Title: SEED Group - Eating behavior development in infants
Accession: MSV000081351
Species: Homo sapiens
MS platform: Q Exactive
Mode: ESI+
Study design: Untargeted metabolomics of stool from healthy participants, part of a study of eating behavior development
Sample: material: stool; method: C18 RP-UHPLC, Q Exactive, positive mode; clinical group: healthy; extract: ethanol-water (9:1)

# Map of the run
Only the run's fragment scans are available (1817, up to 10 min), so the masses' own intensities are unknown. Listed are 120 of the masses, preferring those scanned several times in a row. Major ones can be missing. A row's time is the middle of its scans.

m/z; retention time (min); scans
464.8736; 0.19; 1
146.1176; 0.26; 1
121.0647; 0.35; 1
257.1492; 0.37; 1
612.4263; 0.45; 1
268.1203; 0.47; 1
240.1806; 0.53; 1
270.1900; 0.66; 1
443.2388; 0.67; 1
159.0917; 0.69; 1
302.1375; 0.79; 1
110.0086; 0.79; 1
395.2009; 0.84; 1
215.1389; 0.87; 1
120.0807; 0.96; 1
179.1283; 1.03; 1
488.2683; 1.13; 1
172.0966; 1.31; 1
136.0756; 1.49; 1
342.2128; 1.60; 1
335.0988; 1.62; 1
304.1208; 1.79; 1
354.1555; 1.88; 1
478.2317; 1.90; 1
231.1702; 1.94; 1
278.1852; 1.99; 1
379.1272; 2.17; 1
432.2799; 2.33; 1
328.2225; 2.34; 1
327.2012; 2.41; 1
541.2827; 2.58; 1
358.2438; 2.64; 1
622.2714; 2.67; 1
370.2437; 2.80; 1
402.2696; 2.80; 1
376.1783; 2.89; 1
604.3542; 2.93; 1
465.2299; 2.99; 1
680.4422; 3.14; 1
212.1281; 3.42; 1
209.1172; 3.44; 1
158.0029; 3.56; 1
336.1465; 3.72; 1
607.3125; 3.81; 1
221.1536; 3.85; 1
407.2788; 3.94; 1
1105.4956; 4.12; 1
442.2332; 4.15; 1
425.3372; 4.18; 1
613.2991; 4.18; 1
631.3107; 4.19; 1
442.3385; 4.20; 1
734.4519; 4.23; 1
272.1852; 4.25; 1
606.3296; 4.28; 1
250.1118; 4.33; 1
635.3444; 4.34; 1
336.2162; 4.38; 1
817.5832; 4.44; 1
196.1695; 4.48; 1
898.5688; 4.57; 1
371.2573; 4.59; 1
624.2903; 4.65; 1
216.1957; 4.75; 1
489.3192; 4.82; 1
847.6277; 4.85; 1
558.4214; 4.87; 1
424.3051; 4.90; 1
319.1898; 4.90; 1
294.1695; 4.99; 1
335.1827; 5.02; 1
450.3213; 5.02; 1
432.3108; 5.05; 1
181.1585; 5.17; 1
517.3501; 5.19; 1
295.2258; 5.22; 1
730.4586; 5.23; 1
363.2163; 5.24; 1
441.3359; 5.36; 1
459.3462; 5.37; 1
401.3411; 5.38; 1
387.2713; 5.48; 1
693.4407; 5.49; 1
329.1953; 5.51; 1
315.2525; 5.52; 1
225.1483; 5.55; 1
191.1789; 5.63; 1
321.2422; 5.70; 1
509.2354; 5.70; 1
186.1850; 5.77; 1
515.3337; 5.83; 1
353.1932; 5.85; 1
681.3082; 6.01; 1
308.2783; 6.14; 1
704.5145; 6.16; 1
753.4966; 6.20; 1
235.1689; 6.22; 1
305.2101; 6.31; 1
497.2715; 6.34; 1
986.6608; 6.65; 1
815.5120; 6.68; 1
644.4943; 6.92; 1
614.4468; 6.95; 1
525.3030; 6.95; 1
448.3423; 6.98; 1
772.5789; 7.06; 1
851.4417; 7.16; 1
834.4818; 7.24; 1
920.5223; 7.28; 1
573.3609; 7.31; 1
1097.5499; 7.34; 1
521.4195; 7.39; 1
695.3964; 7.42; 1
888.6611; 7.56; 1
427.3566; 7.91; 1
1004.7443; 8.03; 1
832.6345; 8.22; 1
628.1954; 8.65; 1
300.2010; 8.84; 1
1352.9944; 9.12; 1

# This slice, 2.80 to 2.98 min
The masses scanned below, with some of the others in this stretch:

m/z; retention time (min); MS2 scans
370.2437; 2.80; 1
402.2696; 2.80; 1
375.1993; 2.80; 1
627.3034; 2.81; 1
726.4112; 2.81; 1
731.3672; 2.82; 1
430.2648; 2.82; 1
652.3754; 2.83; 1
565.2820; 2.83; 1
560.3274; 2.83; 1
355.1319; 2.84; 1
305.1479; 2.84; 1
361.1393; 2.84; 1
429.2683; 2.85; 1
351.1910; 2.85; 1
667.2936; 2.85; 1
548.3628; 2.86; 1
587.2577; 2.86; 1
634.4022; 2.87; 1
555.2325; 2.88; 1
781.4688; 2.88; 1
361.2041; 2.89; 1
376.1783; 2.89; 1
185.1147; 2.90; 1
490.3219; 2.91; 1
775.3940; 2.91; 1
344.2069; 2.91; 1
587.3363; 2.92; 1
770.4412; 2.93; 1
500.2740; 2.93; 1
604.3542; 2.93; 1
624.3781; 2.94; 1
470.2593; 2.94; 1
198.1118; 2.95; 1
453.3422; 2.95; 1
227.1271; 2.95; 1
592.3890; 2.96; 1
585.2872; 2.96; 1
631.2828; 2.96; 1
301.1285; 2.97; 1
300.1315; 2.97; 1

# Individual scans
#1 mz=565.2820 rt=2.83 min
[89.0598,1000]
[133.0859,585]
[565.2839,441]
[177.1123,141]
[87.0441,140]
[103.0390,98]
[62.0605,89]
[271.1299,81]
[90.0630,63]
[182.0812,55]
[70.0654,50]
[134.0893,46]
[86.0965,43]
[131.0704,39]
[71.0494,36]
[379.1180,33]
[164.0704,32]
C24H46NaO13+; most likely C24H46O13 as [M+Na]+. No structure assigned. Another ion of the same compound would help confirm this. (p = 0.82).
Peaks:
- 87.0441 C4H7O2+
- 89.0598 C4H9O2+
- 103.0390 C4H7O3+
- 133.0859 C6H13O3+
- 177.1123 C8H17O4+
- 565.2839 C24H46NaO13+ (precursor)

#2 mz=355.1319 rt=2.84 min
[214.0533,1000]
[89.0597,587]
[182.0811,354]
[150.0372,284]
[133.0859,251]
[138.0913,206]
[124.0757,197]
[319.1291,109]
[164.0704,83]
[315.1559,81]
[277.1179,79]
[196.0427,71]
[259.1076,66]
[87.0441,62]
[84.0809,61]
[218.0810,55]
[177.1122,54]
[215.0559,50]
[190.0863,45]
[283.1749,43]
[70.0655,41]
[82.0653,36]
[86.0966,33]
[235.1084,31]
Tentative formulas, best first: C16H23N2O5S+ 0.57. If right, neutral C16H22N2O5S, [M+H]+. If C16H23N2O5S+: fragments: 319.1291 C16H19N2O5+, 277.1179 C14H17N2O4+, 259.1076 C14H15N2O3+, 218.0810 C12H12NO3+, 214.0533 C9H12NO3S+, 196.0427 C9H10NO2S+, 190.0863 C11H12NO2+, 182.0811 C9H12NO3+, 177.1122 C8H17O4+, 164.0704 C9H10NO2+, 150.0372 C8H8NS+, 138.0913 C8H12NO+, 133.0859 C6H13O3+, 124.0757 C7H10NO+, 89.0597 C4H9O2+, 87.0441 C4H7O2+, 84.0809 C5H10N+, 70.0655 C4H8N+.

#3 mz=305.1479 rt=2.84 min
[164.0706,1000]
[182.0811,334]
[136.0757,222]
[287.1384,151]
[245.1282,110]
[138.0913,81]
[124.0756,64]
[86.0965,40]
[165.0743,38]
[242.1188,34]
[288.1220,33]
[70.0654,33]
The ion is C16H21N2O4+. (p = 0.99).
Peaks:
- 124.0756 C7H10NO+ (loss of C9H11NO3)
- 136.0757 C8H10NO+ (loss of C8H11NO3)
- 138.0913 C8H12NO+ (loss of C8H9NO3)
- 164.0706 C9H10NO2+ (loss of C7H11NO2)
- 182.0811 C9H12NO3+ (loss of C7H9NO)
- 245.1282 C14H17N2O2+ (loss of C2H4O2)
- 287.1384 C16H19N2O3+ (loss of H2O)

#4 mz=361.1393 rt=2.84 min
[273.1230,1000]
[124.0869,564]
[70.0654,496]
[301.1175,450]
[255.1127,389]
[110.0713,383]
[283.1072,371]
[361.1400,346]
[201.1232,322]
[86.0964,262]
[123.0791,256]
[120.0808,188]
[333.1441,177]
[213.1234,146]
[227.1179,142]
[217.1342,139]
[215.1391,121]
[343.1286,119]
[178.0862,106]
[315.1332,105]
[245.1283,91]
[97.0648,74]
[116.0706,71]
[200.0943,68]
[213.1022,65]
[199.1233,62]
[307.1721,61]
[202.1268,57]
C18H21N2O6+; most likely C18H20N2O6 as [M+H]+. No structure assigned. This scan alone may not settle the call. (p = 0.87).
Peaks:
- 70.0654 C4H8N+
- 86.0964 C5H12N+
- 97.0648 C6H9O+
- 116.0706 C5H10NO2+
- 120.0808 C8H10N+
- 178.0862 C10H12NO2+ (loss of C8H9NO4)
- 199.1233 C13H15N2+ (loss of C5H6O6)
- 213.1022 C13H13N2O+ (loss of C5H8O5)
- 213.1234 C10H17N2O3+ (loss of C8H4O3)
- 217.1342 C13H17N2O+ (loss of C5H4O5)
- 227.1179 C14H15N2O+ (loss of C4H6O5)
- 245.1283 C14H17N2O2+ (loss of C4H4O4)
- 255.1127 C15H15N2O2+ (loss of C3H6O4)
- 273.1230 C15H17N2O3+ (loss of C3H4O3)
- 283.1072 C16H15N2O3+ (loss of C2H6O3)
- 301.1175 C16H17N2O4+ (loss of C2H4O2)
- 315.1332 C17H19N2O4+ (loss of CH2O2)
- 333.1441 C17H21N2O5+ (loss of CO)
- 343.1286 C18H19N2O5+ (loss of H2O)
- 361.1400 C18H21N2O6+ (precursor)
Structure candidates for C18H20N2O6 [M+H]+, most likely first:
- CC1=C(CCC(=O)O)C(=Cc2[nH]c(C=O)c(C)c2CCC(=O)O)NC1=O (in silico) 7%
- Cc1c(-c2[nH]c(C=O)c(CCC(=O)O)c2C)[nH]c(C=O)c1CCC(=O)O (in silico) 3%
- Cc1c(C=O)[nH]c(-c2[nH]c(C=O)c(C)c2CCC(=O)O)c1CCC(=O)O (in silico) 3%
- not listed 87%

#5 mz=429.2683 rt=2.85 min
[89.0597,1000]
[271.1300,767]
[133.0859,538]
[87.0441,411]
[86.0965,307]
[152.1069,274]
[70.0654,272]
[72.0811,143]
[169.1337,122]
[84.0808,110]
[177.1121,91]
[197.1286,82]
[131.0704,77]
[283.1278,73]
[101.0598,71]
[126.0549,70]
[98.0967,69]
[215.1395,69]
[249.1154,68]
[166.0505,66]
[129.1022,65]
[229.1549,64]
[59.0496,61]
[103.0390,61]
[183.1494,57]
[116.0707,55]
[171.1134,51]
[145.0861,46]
By mass alone: 169.1337 C9H17N2O+, 152.1069 C9H14NO+, 133.0859 C6H13O3+, 131.0704 C6H11O3+, 129.1022 C6H13N2O+, 126.0549 C6H8NO2+, 116.0707 C5H10NO2+, 103.0390 C4H7O3+, 101.0598 C5H9O2+, 98.0967 C6H12N+, 89.0597 C4H9O2+, 87.0441 C4H7O2+, 86.0965 C5H12N+, 84.0808 C5H10N+, 72.0811 C4H10N+, 70.0654 C4H8N+, 59.0496 C3H7O+. Often a marker: 133.0859 (polyethylene glycol unit), 89.0597 (polyethylene glycol unit), 86.0965 (leucine or isoleucine immonium); isomers are possible.

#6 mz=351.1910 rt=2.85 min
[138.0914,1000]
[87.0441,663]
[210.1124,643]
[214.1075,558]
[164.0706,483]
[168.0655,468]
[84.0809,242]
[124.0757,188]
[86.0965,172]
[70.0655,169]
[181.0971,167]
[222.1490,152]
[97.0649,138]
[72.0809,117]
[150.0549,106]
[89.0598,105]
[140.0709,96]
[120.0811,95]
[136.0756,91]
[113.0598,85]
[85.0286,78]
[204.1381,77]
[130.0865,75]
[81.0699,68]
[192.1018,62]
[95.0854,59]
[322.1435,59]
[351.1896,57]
Neutral losses: C5H7NO3 to 222.1490. Tentative formulas, best first: C18H27N2O5+ 0.72. If right, neutral C18H26N2O5, [M+H]+. If C18H27N2O5+: assigned product ions: 222.1490 C13H20NO2+, 214.1075 C10H16NO4+, 210.1124 C11H16NO3+, 204.1381 C13H18NO+, 192.1018 C11H14NO2+, 181.0971 C9H13N2O2+, 168.0655 C8H10NO3+, 164.0706 C9H10NO2+, 150.0549 C8H8NO2+, 140.0709 C7H10NO2+, 138.0914 C8H12NO+, 136.0756 C8H10NO+, 130.0865 C6H12NO2+, 124.0757 C7H10NO+, 120.0811 C8H10N+, 113.0598 C6H9O2+, 97.0649 C6H9O+, 95.0854 C7H11+, 87.0441 C4H7O2+, 86.0965 C5H12N+, 85.0286 C4H5O2+, 84.0809 C5H10N+, 81.0699 C6H9+, 72.0809 C4H10N+, 70.0655 C4H8N+.

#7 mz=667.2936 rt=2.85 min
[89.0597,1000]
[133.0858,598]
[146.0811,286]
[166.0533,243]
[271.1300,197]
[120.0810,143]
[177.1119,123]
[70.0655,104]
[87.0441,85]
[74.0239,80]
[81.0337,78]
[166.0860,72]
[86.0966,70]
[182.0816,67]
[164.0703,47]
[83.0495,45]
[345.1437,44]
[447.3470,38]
By mass alone: 146.0811 C6H12NO3+, 133.0858 C6H13O3+, 120.0810 C8H10N+, 89.0597 C4H9O2+, 87.0441 C4H7O2+, 86.0966 C5H12N+, 81.0337 C5H5O+, 74.0239 C2H4NO2+, 70.0655 C4H8N+. Often a marker: 133.0858 (polyethylene glycol unit), 89.0597 (polyethylene glycol unit); isomers are possible.

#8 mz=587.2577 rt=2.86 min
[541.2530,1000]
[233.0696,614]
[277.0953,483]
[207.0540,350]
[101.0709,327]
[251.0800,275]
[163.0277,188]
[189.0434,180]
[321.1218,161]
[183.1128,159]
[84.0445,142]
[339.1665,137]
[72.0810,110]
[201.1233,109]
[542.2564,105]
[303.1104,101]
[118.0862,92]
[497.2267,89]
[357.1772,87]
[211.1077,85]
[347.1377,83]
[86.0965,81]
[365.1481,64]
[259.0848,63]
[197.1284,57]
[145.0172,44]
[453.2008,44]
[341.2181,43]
Neutral losses: CH2O2 to 541.2530. By mass alone: 118.0862 C5H12NO2+, 101.0709 C4H9N2O+, 86.0965 C5H12N+, 84.0445 C4H6NO+, 72.0810 C4H10N+.

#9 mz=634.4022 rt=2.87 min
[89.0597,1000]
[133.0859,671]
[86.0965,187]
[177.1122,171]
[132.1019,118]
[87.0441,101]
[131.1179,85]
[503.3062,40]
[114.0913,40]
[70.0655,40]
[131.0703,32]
C28H60NO14+; most likely C28H56O14 as [M+NH4]+. No structure assigned. (p = 0.88).
Peaks:
- 87.0441 C4H7O2+
- 89.0597 C4H9O2+
- 133.0859 C6H13O3+
- 177.1122 C8H17O4+
- 503.3062 C22H47O12+ (loss of C6H13NO2)
Structure candidates, most likely first:
- CC(C)(C)OC(=O)COCCOCCOCCOCCOCCOCCOCCOCCOCCOCCOCCO as [M+NH4]+ 10%
- NCCOCCOCCOCCOCCOCCOCCOCCOCCOCCOCCOCCOCCOCCO as [M+H]+ 5%
- C=COCCOCCOCCOCCOCCOCCOCCOCCOCCOCCOCCOCCOCCO as [M+NH4]+ (in silico) 5%
- not listed 80%

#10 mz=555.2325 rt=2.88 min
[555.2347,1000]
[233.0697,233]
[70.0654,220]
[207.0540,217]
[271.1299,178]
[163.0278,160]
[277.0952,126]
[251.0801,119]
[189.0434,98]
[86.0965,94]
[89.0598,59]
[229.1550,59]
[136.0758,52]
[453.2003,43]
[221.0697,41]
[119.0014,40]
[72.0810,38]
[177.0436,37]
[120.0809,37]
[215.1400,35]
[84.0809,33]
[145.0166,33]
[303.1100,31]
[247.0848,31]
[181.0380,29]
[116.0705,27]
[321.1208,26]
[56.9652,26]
By mass alone: 136.0758 C8H10NO+, 120.0809 C8H10N+, 116.0705 C5H10NO2+, 89.0598 C4H9O2+, 86.0965 C5H12N+, 84.0809 C5H10N+, 72.0810 C4H10N+, 70.0654 C4H8N+. Often a marker: 136.0758 (tyrosine immonium), 120.0809 (phenylalanine immonium), 89.0598 (polyethylene glycol unit); isomers are possible.

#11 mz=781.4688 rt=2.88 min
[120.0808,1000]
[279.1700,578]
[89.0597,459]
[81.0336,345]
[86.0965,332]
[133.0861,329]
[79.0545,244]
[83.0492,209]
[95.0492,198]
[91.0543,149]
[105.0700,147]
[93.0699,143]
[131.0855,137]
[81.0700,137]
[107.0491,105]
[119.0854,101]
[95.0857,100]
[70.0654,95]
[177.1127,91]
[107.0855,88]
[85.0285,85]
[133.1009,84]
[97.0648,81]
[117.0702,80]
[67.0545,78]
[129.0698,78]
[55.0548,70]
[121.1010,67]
By mass alone: 133.1009 C10H13+, 133.0861 C6H13O3+, 131.0855 C10H11+, 129.0698 C10H9+, 120.0808 C8H10N+, 119.0854 C9H11+, 117.0702 C9H9+, 107.0855 C8H11+, 107.0491 C7H7O+, 105.0700 C8H9+, 97.0648 C6H9O+, 95.0857 C7H11+, 95.0492 C6H7O+, 93.0699 C7H9+, 91.0543 C7H7+, 89.0597 C4H9O2+, 86.0965 C5H12N+, 85.0285 C4H5O2+, 83.0492 C5H7O+, 81.0700 C6H9+, 81.0336 C5H5O+, 79.0545 C6H7+, 70.0654 C4H8N+, 67.0545 C5H7+, 55.0548 C4H7+. Often a marker: 133.0861 (polyethylene glycol unit), 120.0808 (phenylalanine immonium), 89.0597 (polyethylene glycol unit); isomers are possible.

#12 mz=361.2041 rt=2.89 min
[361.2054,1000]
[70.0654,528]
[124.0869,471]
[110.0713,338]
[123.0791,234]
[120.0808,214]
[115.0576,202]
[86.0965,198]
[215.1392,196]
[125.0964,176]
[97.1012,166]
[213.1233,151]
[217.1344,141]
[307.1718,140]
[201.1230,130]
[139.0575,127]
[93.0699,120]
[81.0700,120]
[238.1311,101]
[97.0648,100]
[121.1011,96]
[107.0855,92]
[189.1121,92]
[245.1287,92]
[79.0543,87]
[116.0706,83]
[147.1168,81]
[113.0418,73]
Neutral losses: 3 H2O to 307.1718. By mass alone: 147.1168 C11H15+, 125.0964 C8H13O+, 124.0869 C6H10N3+, 120.0808 C8H10N+, 116.0706 C5H10NO2+, 110.0713 C5H8N3+, 107.0855 C8H11+, 97.1012 C7H13+, 97.0648 C6H9O+, 93.0699 C7H9+, 86.0965 C5H12N+, 81.0700 C6H9+, 79.0543 C6H7+, 70.0654 C4H8N+. Often a marker: 120.0808 (phenylalanine immonium), 110.0713 (histidine immonium), 86.0965 (leucine or isoleucine immonium); isomers are possible.

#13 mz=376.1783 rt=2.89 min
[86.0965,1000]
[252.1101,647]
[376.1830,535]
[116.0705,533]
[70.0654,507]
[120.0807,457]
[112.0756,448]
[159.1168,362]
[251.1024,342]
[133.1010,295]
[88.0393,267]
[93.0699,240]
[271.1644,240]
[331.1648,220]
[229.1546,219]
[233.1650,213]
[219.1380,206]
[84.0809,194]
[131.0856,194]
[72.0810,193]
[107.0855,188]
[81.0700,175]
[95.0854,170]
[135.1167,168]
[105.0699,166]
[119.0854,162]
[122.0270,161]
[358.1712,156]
By mass alone: 159.1168 C12H15+, 135.1167 C10H15+, 133.1010 C10H13+, 131.0856 C10H11+, 120.0807 C8H10N+, 119.0854 C9H11+, 116.0705 C5H10NO2+, 112.0756 C6H10NO+, 107.0855 C8H11+, 105.0699 C8H9+, 95.0854 C7H11+, 93.0699 C7H9+, 88.0393 C3H6NO2+, 86.0965 C5H12N+, 84.0809 C5H10N+, 81.0700 C6H9+, 72.0810 C4H10N+, 70.0654 C4H8N+. Often a marker: 120.0807 (phenylalanine immonium), 86.0965 (leucine or isoleucine immonium), 84.0809 (lysine or pipecolate immonium); isomers are possible.

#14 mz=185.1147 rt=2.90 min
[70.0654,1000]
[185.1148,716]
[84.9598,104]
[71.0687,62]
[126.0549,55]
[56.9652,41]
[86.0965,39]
By mass alone: 126.0549 C6H8NO2+.

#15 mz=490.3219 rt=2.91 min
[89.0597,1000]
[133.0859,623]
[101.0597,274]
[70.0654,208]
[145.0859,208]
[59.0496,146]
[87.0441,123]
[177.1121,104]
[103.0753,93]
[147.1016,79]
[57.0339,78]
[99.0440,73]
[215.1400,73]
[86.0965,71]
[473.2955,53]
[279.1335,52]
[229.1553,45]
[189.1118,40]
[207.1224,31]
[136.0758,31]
The ion is C21H48NO11+. (p = 1.00).
Peaks:
- 57.0339 C3H5O+
- 59.0496 C3H7O+
- 87.0441 C4H7O2+
- 89.0597 C4H9O2+
- 99.0440 C5H7O2+
- 101.0597 C5H9O2+
- 103.0753 C5H11O2+
- 133.0859 C6H13O3+
- 145.0859 C7H13O3+
- 147.1016 C7H15O3+
- 177.1121 C8H17O4+
- 189.1118 C9H17O4+
- 473.2955 C21H45O11+ (loss of NH3)

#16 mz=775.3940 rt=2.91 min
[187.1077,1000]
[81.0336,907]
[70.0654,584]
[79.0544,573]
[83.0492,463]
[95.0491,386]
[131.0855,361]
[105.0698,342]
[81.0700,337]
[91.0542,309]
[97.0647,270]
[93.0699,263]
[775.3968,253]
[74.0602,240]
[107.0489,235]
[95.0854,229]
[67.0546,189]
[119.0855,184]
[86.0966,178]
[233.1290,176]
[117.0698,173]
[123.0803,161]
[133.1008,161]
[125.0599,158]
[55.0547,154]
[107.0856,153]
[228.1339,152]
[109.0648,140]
By mass alone: 133.1008 C10H13+, 131.0855 C10H11+, 125.0599 C7H9O2+, 123.0803 C8H11O+, 119.0855 C9H11+, 117.0698 C9H9+, 109.0648 C7H9O+, 107.0856 C8H11+, 105.0698 C8H9+, 97.0647 C6H9O+, 95.0854 C7H11+, 95.0491 C6H7O+, 93.0699 C7H9+, 91.0542 C7H7+, 86.0966 C5H12N+, 83.0492 C5H7O+, 81.0700 C6H9+, 81.0336 C5H5O+, 79.0544 C6H7+, 74.0602 C3H8NO+, 70.0654 C4H8N+, 67.0546 C5H7+, 55.0547 C4H7+. Often a marker: 91.0542 (benzyl or tropylium), 86.0966 (leucine or isoleucine immonium), 70.0654 (proline immonium); isomers are possible.

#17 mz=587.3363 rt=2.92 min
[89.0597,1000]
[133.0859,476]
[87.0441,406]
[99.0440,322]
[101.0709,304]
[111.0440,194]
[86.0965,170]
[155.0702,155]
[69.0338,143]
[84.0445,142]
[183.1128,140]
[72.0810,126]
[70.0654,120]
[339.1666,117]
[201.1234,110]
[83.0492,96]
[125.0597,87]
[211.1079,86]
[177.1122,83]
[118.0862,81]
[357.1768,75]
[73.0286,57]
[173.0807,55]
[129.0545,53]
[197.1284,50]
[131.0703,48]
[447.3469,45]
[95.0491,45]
C26H47N6O9+; most likely C26H46N6O9 as [M+H]+. No structure assigned. (p = 0.80). Likely class: Carboxylic acids and derivatives. This scan alone may not settle the call.
Peaks:
- 69.0338 C4H5O+
- 70.0654 C4H8N+
- 72.0810 C4H10N+
- 73.0286 C3H5O2+
- 83.0492 C5H7O+
- 84.0445 C4H6NO+
- 86.0965 C5H12N+
- 87.0441 C4H7O2+
- 89.0597 C4H9O2+
- 95.0491 C6H7O+
- 99.0440 C5H7O2+
- 101.0709 C4H9N2O+
- 111.0440 C6H7O2+
- 118.0862 C5H12NO2+
- 125.0597 C7H9O2+
- 129.0545 C6H9O3+
- 131.0703 C6H11O3+
- 133.0859 C6H13O3+
- 155.0702 C8H11O3+
- 173.0807 C8H13O4+
- 177.1122 C8H17O4+
- 183.1128 C9H15N2O2+
- 197.1284 C10H17N2O2+
- 201.1234 C9H17N2O3+
- 211.1079 C10H15N2O3+
- 357.1768 C15H25N4O6+

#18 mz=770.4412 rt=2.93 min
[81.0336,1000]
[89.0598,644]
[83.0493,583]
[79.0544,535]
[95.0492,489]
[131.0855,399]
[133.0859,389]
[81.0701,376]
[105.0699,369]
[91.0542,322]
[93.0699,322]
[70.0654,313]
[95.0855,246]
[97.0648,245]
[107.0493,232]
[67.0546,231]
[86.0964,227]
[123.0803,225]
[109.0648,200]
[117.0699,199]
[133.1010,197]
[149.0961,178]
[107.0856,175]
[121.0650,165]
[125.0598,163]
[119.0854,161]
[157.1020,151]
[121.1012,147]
By mass alone: 149.0961 C10H13O+, 133.1010 C10H13+, 133.0859 C6H13O3+, 131.0855 C10H11+, 125.0598 C7H9O2+, 121.0650 C8H9O+, 119.0854 C9H11+, 117.0699 C9H9+, 109.0648 C7H9O+, 107.0856 C8H11+, 107.0493 C7H7O+, 105.0699 C8H9+, 97.0648 C6H9O+, 95.0855 C7H11+, 95.0492 C6H7O+, 93.0699 C7H9+, 91.0542 C7H7+, 89.0598 C4H9O2+, 86.0964 C5H12N+, 83.0493 C5H7O+, 81.0701 C6H9+, 81.0336 C5H5O+, 79.0544 C6H7+, 70.0654 C4H8N+, 67.0546 C5H7+. Often a marker: 133.0859 (polyethylene glycol unit), 91.0542 (benzyl or tropylium), 89.0598 (polyethylene glycol unit); isomers are possible.

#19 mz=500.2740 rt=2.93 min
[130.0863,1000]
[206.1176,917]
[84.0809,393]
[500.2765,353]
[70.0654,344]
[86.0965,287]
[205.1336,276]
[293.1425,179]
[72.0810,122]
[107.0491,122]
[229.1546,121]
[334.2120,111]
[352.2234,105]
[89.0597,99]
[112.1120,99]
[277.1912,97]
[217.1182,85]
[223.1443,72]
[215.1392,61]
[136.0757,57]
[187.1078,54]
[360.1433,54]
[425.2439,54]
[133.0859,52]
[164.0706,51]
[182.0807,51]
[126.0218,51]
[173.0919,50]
C27H38N3O6+; most likely C27H37N3O6 as [M+H]+. No structure assigned. (p = 0.76).
Peaks:
- 70.0654 C4H8N+
- 72.0810 C4H10N+
- 84.0809 C5H10N+
- 86.0965 C5H12N+
- 107.0491 C7H7O+
- 112.1120 C7H14N+
- 130.0863 C6H12NO2+
- 136.0757 C8H10NO+
- 164.0706 C9H10NO2+
- 173.0919 C7H13N2O3+
- 182.0807 C9H12NO3+
- 187.1078 C8H15N2O3+
- 205.1336 C12H17N2O+
- 206.1176 C12H16NO2+
- 215.1392 C10H19N2O3+
- 217.1182 C9H17N2O4+
- 223.1443 C12H19N2O2+
- 229.1546 C11H21N2O3+
- 277.1912 C16H25N2O2+
- 334.2120 C18H28N3O3+ (loss of C9H10O3)
- 352.2234 C18H30N3O4+ (loss of C9H8O2)
- 360.1433 C19H22NO6+ (loss of C8H16N2)
- 425.2439 C25H33N2O4+ (loss of C2H5NO2)
- 500.2765 C27H38N3O6+ (precursor)
Structure candidates for C27H37N3O6 [M+H]+, most likely first:
- O=C(CO)NCCCCN(CCCNC(=O)CCc1ccc(O)cc1)C(=O)CCc1ccc(O)cc1 (in silico) 15%
- not listed 85%

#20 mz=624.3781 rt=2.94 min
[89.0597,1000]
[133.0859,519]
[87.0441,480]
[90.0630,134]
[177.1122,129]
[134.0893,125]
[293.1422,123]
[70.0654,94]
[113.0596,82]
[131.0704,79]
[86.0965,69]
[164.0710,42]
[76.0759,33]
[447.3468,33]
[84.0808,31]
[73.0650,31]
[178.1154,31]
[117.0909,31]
By mass alone: 133.0859 C6H13O3+, 131.0704 C6H11O3+, 113.0596 C6H9O2+, 89.0597 C4H9O2+, 87.0441 C4H7O2+, 86.0965 C5H12N+, 70.0654 C4H8N+. Often a marker: 133.0859 (polyethylene glycol unit), 89.0597 (polyethylene glycol unit); isomers are possible.

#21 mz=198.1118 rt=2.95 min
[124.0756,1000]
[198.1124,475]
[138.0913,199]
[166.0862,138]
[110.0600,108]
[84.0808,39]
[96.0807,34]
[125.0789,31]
C10H16NO3+; most likely C10H15NO3 as [M+H]+. No structure assigned. (p = 0.73).
Peaks:
- 110.0600 C6H8NO+ (loss of C4H8O2)
- 124.0756 C7H10NO+ (loss of C3H6O2)
- 138.0913 C8H12NO+ (loss of C2H4O2)
- 166.0862 C9H12NO2+ (loss of CH4O)
- 198.1124 C10H16NO3+ (precursor)

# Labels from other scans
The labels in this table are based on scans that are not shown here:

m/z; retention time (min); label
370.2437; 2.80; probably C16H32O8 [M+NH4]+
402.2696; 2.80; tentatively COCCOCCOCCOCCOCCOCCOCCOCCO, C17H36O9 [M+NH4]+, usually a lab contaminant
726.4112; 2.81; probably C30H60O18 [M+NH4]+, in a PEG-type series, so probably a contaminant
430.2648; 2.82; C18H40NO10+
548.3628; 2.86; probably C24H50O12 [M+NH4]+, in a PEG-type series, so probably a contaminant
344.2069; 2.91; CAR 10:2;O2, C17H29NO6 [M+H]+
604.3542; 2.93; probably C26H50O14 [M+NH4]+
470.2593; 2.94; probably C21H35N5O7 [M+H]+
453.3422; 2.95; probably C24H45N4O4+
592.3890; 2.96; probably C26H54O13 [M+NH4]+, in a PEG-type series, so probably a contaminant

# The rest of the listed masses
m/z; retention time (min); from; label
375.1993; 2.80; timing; probably [M+Na]+ of the molecule that gives 370.2437 (C16H32O8)
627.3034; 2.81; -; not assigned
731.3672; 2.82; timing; probably [M+Na]+ of the molecule that gives 726.4112 (C30H60O18), in a PEG-type series, so probably a contaminant
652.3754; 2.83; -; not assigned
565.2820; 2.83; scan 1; probably C24H46O13 [M+Na]+
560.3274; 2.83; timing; probably [M+NH4]+ of the molecule that gives 565.2820 (C24H46O13)
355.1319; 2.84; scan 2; not assigned
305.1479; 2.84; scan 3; C16H21N2O4+
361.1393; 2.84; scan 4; probably C18H20N2O6 [M+H]+
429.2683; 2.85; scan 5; not assigned
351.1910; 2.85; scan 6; not assigned
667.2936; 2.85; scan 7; not assigned
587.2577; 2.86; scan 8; not assigned
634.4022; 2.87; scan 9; probably C28H56O14 [M+NH4]+
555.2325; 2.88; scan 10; not assigned
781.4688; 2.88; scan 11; not assigned
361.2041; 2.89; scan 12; not assigned
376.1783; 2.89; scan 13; not assigned
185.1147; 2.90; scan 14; not assigned
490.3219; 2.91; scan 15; C21H48NO11+, in a PEG-type series, so probably a contaminant
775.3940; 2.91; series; probably a PEG-type polymer or detergent, in a series 44.026 Da apart in neutral mass
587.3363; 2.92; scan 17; probably C26H46N6O9 [M+H]+
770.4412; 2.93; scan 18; not assigned
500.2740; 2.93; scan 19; probably C27H37N3O6 [M+H]+
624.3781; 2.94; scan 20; not assigned
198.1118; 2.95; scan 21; probably C10H15NO3 [M+H]+
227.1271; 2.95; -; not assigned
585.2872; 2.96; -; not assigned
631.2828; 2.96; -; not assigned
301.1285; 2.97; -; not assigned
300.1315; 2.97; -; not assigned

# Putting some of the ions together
- At 2.80 min, 2 masses probably come from one molecule, C16H32O8: 370.2437 [M+NH4]+ and 375.1993 [M+Na]+.
- At 2.81 min, 2 masses probably come from one molecule, C30H60O18, in a PEG-type series, so probably a contaminant: 726.4112 [M+NH4]+ and 731.3672 [M+Na]+.
- At 2.83 min, 2 masses probably come from one molecule, C24H46O13: 565.2820 [M+Na]+ and 560.3274 [M+NH4]+.